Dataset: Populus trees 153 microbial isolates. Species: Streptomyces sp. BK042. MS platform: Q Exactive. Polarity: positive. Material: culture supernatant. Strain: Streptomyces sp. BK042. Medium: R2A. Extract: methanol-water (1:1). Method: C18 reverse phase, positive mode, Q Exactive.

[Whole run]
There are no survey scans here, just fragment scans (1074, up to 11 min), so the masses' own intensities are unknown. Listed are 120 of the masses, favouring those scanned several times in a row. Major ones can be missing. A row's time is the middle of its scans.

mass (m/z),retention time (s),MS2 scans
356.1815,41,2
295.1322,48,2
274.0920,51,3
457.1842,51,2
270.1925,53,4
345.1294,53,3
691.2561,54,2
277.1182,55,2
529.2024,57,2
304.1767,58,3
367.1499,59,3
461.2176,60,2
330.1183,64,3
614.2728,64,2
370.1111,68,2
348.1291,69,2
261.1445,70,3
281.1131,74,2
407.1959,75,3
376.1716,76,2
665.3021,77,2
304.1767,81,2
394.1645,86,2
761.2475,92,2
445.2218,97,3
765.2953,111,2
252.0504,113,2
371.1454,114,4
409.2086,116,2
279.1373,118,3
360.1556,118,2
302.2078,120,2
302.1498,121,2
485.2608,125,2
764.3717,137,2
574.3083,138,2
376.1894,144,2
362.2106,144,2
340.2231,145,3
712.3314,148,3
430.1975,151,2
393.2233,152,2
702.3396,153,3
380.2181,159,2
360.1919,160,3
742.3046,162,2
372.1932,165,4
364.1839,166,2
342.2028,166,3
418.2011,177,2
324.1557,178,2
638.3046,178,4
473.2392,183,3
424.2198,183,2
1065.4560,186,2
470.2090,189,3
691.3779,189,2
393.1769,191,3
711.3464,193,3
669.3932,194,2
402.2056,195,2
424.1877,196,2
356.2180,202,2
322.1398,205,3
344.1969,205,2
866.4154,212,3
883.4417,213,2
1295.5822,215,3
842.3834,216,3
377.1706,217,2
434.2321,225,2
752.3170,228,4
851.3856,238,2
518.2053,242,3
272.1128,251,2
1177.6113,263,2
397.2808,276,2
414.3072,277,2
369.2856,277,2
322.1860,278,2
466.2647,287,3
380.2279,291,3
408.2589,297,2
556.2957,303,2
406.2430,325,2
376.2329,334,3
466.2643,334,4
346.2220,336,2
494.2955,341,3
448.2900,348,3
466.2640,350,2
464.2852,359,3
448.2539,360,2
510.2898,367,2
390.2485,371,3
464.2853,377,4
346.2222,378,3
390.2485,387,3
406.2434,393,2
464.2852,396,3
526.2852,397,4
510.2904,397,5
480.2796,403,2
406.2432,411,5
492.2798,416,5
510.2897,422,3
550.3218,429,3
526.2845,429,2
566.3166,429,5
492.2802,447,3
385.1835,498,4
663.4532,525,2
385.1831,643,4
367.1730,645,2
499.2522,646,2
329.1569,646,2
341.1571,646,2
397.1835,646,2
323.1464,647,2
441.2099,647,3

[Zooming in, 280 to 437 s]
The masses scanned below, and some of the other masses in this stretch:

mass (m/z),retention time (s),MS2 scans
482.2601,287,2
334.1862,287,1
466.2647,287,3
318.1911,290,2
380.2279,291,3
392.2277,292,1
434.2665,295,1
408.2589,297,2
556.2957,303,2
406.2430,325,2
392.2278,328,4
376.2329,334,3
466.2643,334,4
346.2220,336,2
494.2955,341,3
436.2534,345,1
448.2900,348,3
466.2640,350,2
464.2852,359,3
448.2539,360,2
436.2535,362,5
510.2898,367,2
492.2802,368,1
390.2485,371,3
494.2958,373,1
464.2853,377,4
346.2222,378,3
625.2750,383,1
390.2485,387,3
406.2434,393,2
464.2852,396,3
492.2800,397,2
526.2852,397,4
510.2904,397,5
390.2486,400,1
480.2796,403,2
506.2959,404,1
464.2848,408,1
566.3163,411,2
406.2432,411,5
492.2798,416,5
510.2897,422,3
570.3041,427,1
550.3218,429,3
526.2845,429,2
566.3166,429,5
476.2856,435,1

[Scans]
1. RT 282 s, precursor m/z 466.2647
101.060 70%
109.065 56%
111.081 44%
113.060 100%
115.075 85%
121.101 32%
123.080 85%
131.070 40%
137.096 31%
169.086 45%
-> Ion C21H40NO10+, likely [M+NH4]+ of C21H36O10; structure open. Estimated probability 0.89.
Annotated peaks:
101.060 = C5H9O2+
109.065 = C7H9O+
111.081 = C7H11O+
113.060 = C6H9O2+
115.075 = C6H11O2+
121.101 = C9H13+
123.080 = C8H11O+
131.070 = C6H11O3+
137.096 = C9H13O+
169.086 = C9H13O3+

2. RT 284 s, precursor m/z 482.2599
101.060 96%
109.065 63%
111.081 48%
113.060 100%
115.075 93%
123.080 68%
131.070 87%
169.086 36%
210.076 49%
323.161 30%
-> Best ion formula, uncertain: C21H40NO11+. The call may need more than this one scan. Estimated probability 0.69.
Annotated peaks:
101.060 = C5H9O2+
109.065 = C7H9O+
111.081 = C7H11O+
113.060 = C6H9O2+
115.075 = C6H11O2+
123.080 = C8H11O+
131.070 = C6H11O3+
169.086 = C9H13O3+
210.076 = C10H12NO4+

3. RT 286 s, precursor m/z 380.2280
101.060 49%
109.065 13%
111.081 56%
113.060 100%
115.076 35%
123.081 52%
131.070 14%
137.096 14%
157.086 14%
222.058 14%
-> Ion C17H34NO8+, likely [M+NH4]+ of C17H30O8; structure open. Estimated probability 0.84.
Annotated peaks:
101.060 = C5H9O2+
109.065 = C7H9O+
111.081 = C7H11O+
113.060 = C6H9O2+
115.076 = C6H11O2+
123.081 = C8H11O+
131.070 = C6H11O3+
137.096 = C9H13O+
157.086 = C8H13O3+

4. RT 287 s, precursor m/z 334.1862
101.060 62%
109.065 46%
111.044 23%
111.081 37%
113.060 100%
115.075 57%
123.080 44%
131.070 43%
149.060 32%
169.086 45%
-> Ion C15H28NO7+, likely [M+NH4]+ of C15H24O7; structure open. Estimated probability 0.88.
Annotated peaks:
101.060 = C5H9O2+
109.065 = C7H9O+
111.044 = C6H7O2+
111.081 = C7H11O+
113.060 = C6H9O2+
115.075 = C6H11O2+
123.080 = C8H11O+
131.070 = C6H11O3+
149.060 = C9H9O2+
169.086 = C9H13O3+

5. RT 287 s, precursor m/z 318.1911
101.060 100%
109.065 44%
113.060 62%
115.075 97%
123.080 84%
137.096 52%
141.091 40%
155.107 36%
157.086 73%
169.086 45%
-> Composition C15H28NO6+; not identified further. Estimated probability 0.91.
Annotated peaks:
101.060 = C5H9O2+
109.065 = C7H9O+
113.060 = C6H9O2+
115.075 = C6H11O2+
123.080 = C8H11O+
137.096 = C9H13O+
141.091 = C8H13O2+
155.107 = C9H15O2+
157.086 = C8H13O3+
169.086 = C9H13O3+

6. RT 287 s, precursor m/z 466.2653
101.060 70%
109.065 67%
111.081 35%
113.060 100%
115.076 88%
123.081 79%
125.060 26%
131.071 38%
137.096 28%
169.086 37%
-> Ion C21H40NO10+, likely [M+NH4]+ of C21H36O10; structure open. Estimated probability 0.89.
Annotated peaks:
101.060 = C5H9O2+
109.065 = C7H9O+
111.081 = C7H11O+
113.060 = C6H9O2+
115.076 = C6H11O2+
123.081 = C8H11O+
125.060 = C7H9O2+
131.071 = C6H11O3+
137.096 = C9H13O+
169.086 = C9H13O3+

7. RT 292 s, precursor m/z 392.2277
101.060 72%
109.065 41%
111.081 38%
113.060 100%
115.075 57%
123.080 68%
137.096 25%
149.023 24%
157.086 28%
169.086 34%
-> Ion C18H34NO8+, likely [M+NH4]+ of C18H30O8; structure open. Estimated probability 0.90.
Annotated peaks:
101.060 = C5H9O2+
109.065 = C7H9O+
111.081 = C7H11O+
113.060 = C6H9O2+
115.075 = C6H11O2+
123.080 = C8H11O+
137.096 = C9H13O+
149.023 = C8H5O3+
157.086 = C8H13O3+
169.086 = C9H13O3+

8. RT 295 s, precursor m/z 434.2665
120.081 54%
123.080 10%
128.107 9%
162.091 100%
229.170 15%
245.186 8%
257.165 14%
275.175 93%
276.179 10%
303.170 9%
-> Ion C23H36N3O5+, likely [M+H]+ of C23H35N3O5; structure open. Estimated probability 0.97.
Annotated peaks:
120.081 = C8H10N+
123.080 = C8H11O+
128.107 = C7H14NO+
162.091 = C10H12NO+
229.170 = C15H21N2+
245.186 = C12H25N2O3+
257.165 = C16H21N2O+
275.175 = C16H23N2O2+
303.170 = C17H23N2O3+

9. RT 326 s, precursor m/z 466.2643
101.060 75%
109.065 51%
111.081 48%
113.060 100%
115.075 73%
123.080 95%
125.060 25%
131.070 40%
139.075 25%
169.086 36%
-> Ion C21H40NO10+, likely [M+NH4]+ of C21H36O10; structure open. Estimated probability 0.90.
Annotated peaks:
101.060 = C5H9O2+
109.065 = C7H9O+
111.081 = C7H11O+
113.060 = C6H9O2+
115.075 = C6H11O2+
123.080 = C8H11O+
125.060 = C7H9O2+
131.070 = C6H11O3+
139.075 = C8H11O2+
169.086 = C9H13O3+

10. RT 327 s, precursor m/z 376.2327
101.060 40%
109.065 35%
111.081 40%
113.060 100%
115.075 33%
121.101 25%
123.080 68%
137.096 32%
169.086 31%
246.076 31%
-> Ion C18H34NO7+, likely [M+NH4]+ of C18H30O7; structure open. Estimated probability 0.95.
Annotated peaks:
101.060 = C5H9O2+
109.065 = C7H9O+
111.081 = C7H11O+
113.060 = C6H9O2+
115.075 = C6H11O2+
121.101 = C9H13+
123.080 = C8H11O+
137.096 = C9H13O+
169.086 = C9H13O3+

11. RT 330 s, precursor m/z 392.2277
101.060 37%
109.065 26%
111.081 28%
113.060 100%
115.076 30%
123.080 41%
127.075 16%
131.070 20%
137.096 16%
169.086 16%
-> Ion C18H34NO8+, likely [M+NH4]+ of C18H30O8; structure open. Estimated probability 0.90.
Annotated peaks:
101.060 = C5H9O2+
109.065 = C7H9O+
111.081 = C7H11O+
113.060 = C6H9O2+
115.076 = C6H11O2+
123.080 = C8H11O+
127.075 = C7H11O2+
131.070 = C6H11O3+
137.096 = C9H13O+
169.086 = C9H13O3+

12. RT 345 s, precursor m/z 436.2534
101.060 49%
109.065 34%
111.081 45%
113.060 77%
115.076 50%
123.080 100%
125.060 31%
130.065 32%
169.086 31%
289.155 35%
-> Composition C20H38NO9+; not identified further. Estimated probability 0.91.
Annotated peaks:
101.060 = C5H9O2+
109.065 = C7H9O+
111.081 = C7H11O+
113.060 = C6H9O2+
115.076 = C6H11O2+
123.080 = C8H11O+
125.060 = C7H9O2+
169.086 = C9H13O3+

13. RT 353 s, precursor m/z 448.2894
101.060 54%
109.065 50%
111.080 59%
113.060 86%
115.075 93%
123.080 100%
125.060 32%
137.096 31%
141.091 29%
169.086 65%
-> Ion C22H42NO8+, likely [M+NH4]+ of C22H38O8; structure open. Estimated probability 0.97.
Annotated peaks:
101.060 = C5H9O2+
109.065 = C7H9O+
111.080 = C7H11O+
113.060 = C6H9O2+
115.075 = C6H11O2+
123.080 = C8H11O+
125.060 = C7H9O2+
137.096 = C9H13O+
141.091 = C8H13O2+
169.086 = C9H13O3+

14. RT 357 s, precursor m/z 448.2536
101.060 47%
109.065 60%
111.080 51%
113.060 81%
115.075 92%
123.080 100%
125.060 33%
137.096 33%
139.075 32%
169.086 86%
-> Ion C21H38NO9+, likely [M+NH4]+ of C21H34O9; structure open. Estimated probability 0.90.
Annotated peaks:
101.060 = C5H9O2+
109.065 = C7H9O+
111.080 = C7H11O+
113.060 = C6H9O2+
115.075 = C6H11O2+
123.080 = C8H11O+
125.060 = C7H9O2+
137.096 = C9H13O+
139.075 = C8H11O2+
169.086 = C9H13O3+

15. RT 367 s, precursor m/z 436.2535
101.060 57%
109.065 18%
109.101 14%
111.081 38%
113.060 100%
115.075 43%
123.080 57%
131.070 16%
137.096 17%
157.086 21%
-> Ion C20H38NO9+, likely [M+NH4]+ of C20H34O9; structure open. Estimated probability 0.91.
Annotated peaks:
101.060 = C5H9O2+
109.065 = C7H9O+
109.101 = C8H13+
111.081 = C7H11O+
113.060 = C6H9O2+
115.075 = C6H11O2+
123.080 = C8H11O+
131.070 = C6H11O3+
137.096 = C9H13O+
157.086 = C8H13O3+

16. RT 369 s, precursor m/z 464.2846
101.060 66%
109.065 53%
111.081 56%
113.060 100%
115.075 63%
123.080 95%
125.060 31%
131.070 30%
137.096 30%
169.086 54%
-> Ion C22H42NO9+, likely [M+NH4]+ of C22H38O9; structure open. Estimated probability 0.90.
Annotated peaks:
101.060 = C5H9O2+
109.065 = C7H9O+
111.081 = C7H11O+
113.060 = C6H9O2+
115.075 = C6H11O2+
123.080 = C8H11O+
125.060 = C7H9O2+
131.070 = C6H11O3+
137.096 = C9H13O+
169.086 = C9H13O3+

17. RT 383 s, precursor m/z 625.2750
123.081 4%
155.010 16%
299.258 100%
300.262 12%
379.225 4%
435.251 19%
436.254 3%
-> Ion C24H51O14P2+, likely [M+H]+ of C24H50O14P2; structure open. Estimated probability 0.86. Likely class: Glycerophospholipids.
Structure candidates for C24H50O14P2 [M+H]+, most likely first:
CCC(C)CCCCCCCCCCC(=O)OCC(O)COP(=O)(O)OCC(O)COP(=O)(O)OCC(O)CO (in silico) (0.09)
CCCCCCCCCCCCCCC(=O)OCC(O)COP(=O)(O)OCC(O)COP(=O)(O)OCC(O)CO (in silico) (0.05)
CC(C)CCCCCCCCCCCC(=O)OCC(O)COP(=O)(O)OCC(O)COP(=O)(O)OCC(O)CO (in silico) (0.04)
none of these (0.82)
Annotated peaks:
123.081 = C8H11O+
155.010 = C3H8O5P+
299.258 = C18H35O3+
379.225 = C18H36O6P+
435.251 = C21H40O7P+

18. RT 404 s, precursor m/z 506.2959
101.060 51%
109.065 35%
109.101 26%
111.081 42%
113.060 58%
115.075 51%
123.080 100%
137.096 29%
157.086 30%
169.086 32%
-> Composition C24H44NO10+; not identified further. Estimated probability 0.97.
Annotated peaks:
101.060 = C5H9O2+
109.065 = C7H9O+
109.101 = C8H13+
111.081 = C7H11O+
113.060 = C6H9O2+
115.075 = C6H11O2+
123.080 = C8H11O+
137.096 = C9H13O+
157.086 = C8H13O3+
169.086 = C9H13O3+

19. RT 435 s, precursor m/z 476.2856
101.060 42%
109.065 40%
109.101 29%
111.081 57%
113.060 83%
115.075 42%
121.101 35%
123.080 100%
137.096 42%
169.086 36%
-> Ion C23H42NO9+, likely [M+NH4]+ of C23H38O9; structure open. Estimated probability 0.86.
Annotated peaks:
101.060 = C5H9O2+
109.065 = C7H9O+
109.101 = C8H13+
111.081 = C7H11O+
113.060 = C6H9O2+
115.075 = C6H11O2+
121.101 = C9H13+
123.080 = C8H11O+
137.096 = C9H13O+
169.086 = C9H13O3+

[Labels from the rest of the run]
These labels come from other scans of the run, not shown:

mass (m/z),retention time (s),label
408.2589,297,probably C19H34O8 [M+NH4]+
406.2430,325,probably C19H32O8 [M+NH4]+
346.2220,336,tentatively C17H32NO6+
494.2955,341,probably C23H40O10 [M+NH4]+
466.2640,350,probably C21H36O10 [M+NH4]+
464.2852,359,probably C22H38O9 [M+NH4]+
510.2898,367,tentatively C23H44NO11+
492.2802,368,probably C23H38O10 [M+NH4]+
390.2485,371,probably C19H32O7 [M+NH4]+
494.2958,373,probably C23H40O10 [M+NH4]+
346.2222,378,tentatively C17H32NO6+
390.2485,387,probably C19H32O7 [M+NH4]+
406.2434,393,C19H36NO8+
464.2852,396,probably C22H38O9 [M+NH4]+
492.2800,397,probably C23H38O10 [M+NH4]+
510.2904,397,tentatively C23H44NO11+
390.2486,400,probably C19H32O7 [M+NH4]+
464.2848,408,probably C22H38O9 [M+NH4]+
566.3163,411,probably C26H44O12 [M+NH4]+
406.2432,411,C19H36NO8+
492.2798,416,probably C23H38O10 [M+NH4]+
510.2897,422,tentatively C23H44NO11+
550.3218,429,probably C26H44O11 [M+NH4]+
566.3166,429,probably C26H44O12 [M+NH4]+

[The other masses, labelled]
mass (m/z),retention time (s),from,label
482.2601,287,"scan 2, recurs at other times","tentatively C21H40NO11+ (perhaps background, or a peak's tail)"
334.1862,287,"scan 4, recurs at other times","probably C15H24O7 [M+NH4]+ (perhaps background, or a peak's tail)"
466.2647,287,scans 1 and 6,probably C21H36O10 [M+NH4]+
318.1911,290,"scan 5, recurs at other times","C15H28NO6+ (perhaps background, or a peak's tail)"
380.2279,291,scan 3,probably C17H30O8 [M+NH4]+
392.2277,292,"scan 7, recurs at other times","probably C18H30O8 [M+NH4]+ (perhaps background, or a peak's tail)"
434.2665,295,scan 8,probably C23H35N3O5 [M+H]+
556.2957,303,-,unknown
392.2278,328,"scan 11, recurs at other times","probably C18H30O8 [M+NH4]+ (perhaps background, or a peak's tail)"
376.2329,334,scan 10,probably C18H30O7 [M+NH4]+
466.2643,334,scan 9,probably C21H36O10 [M+NH4]+
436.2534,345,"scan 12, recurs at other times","C20H38NO9+ (perhaps background, or a peak's tail)"
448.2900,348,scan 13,probably C22H38O8 [M+NH4]+
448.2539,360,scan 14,probably C21H34O9 [M+NH4]+
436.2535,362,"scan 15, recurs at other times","probably C20H34O9 [M+NH4]+ (perhaps background, or a peak's tail)"
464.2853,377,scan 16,probably C22H38O9 [M+NH4]+
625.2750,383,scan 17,probably C24H50O14P2 [M+H]+
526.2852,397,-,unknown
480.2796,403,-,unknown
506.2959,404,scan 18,C24H44NO10+
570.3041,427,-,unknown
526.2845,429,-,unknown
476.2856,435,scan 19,probably C23H38O9 [M+NH4]+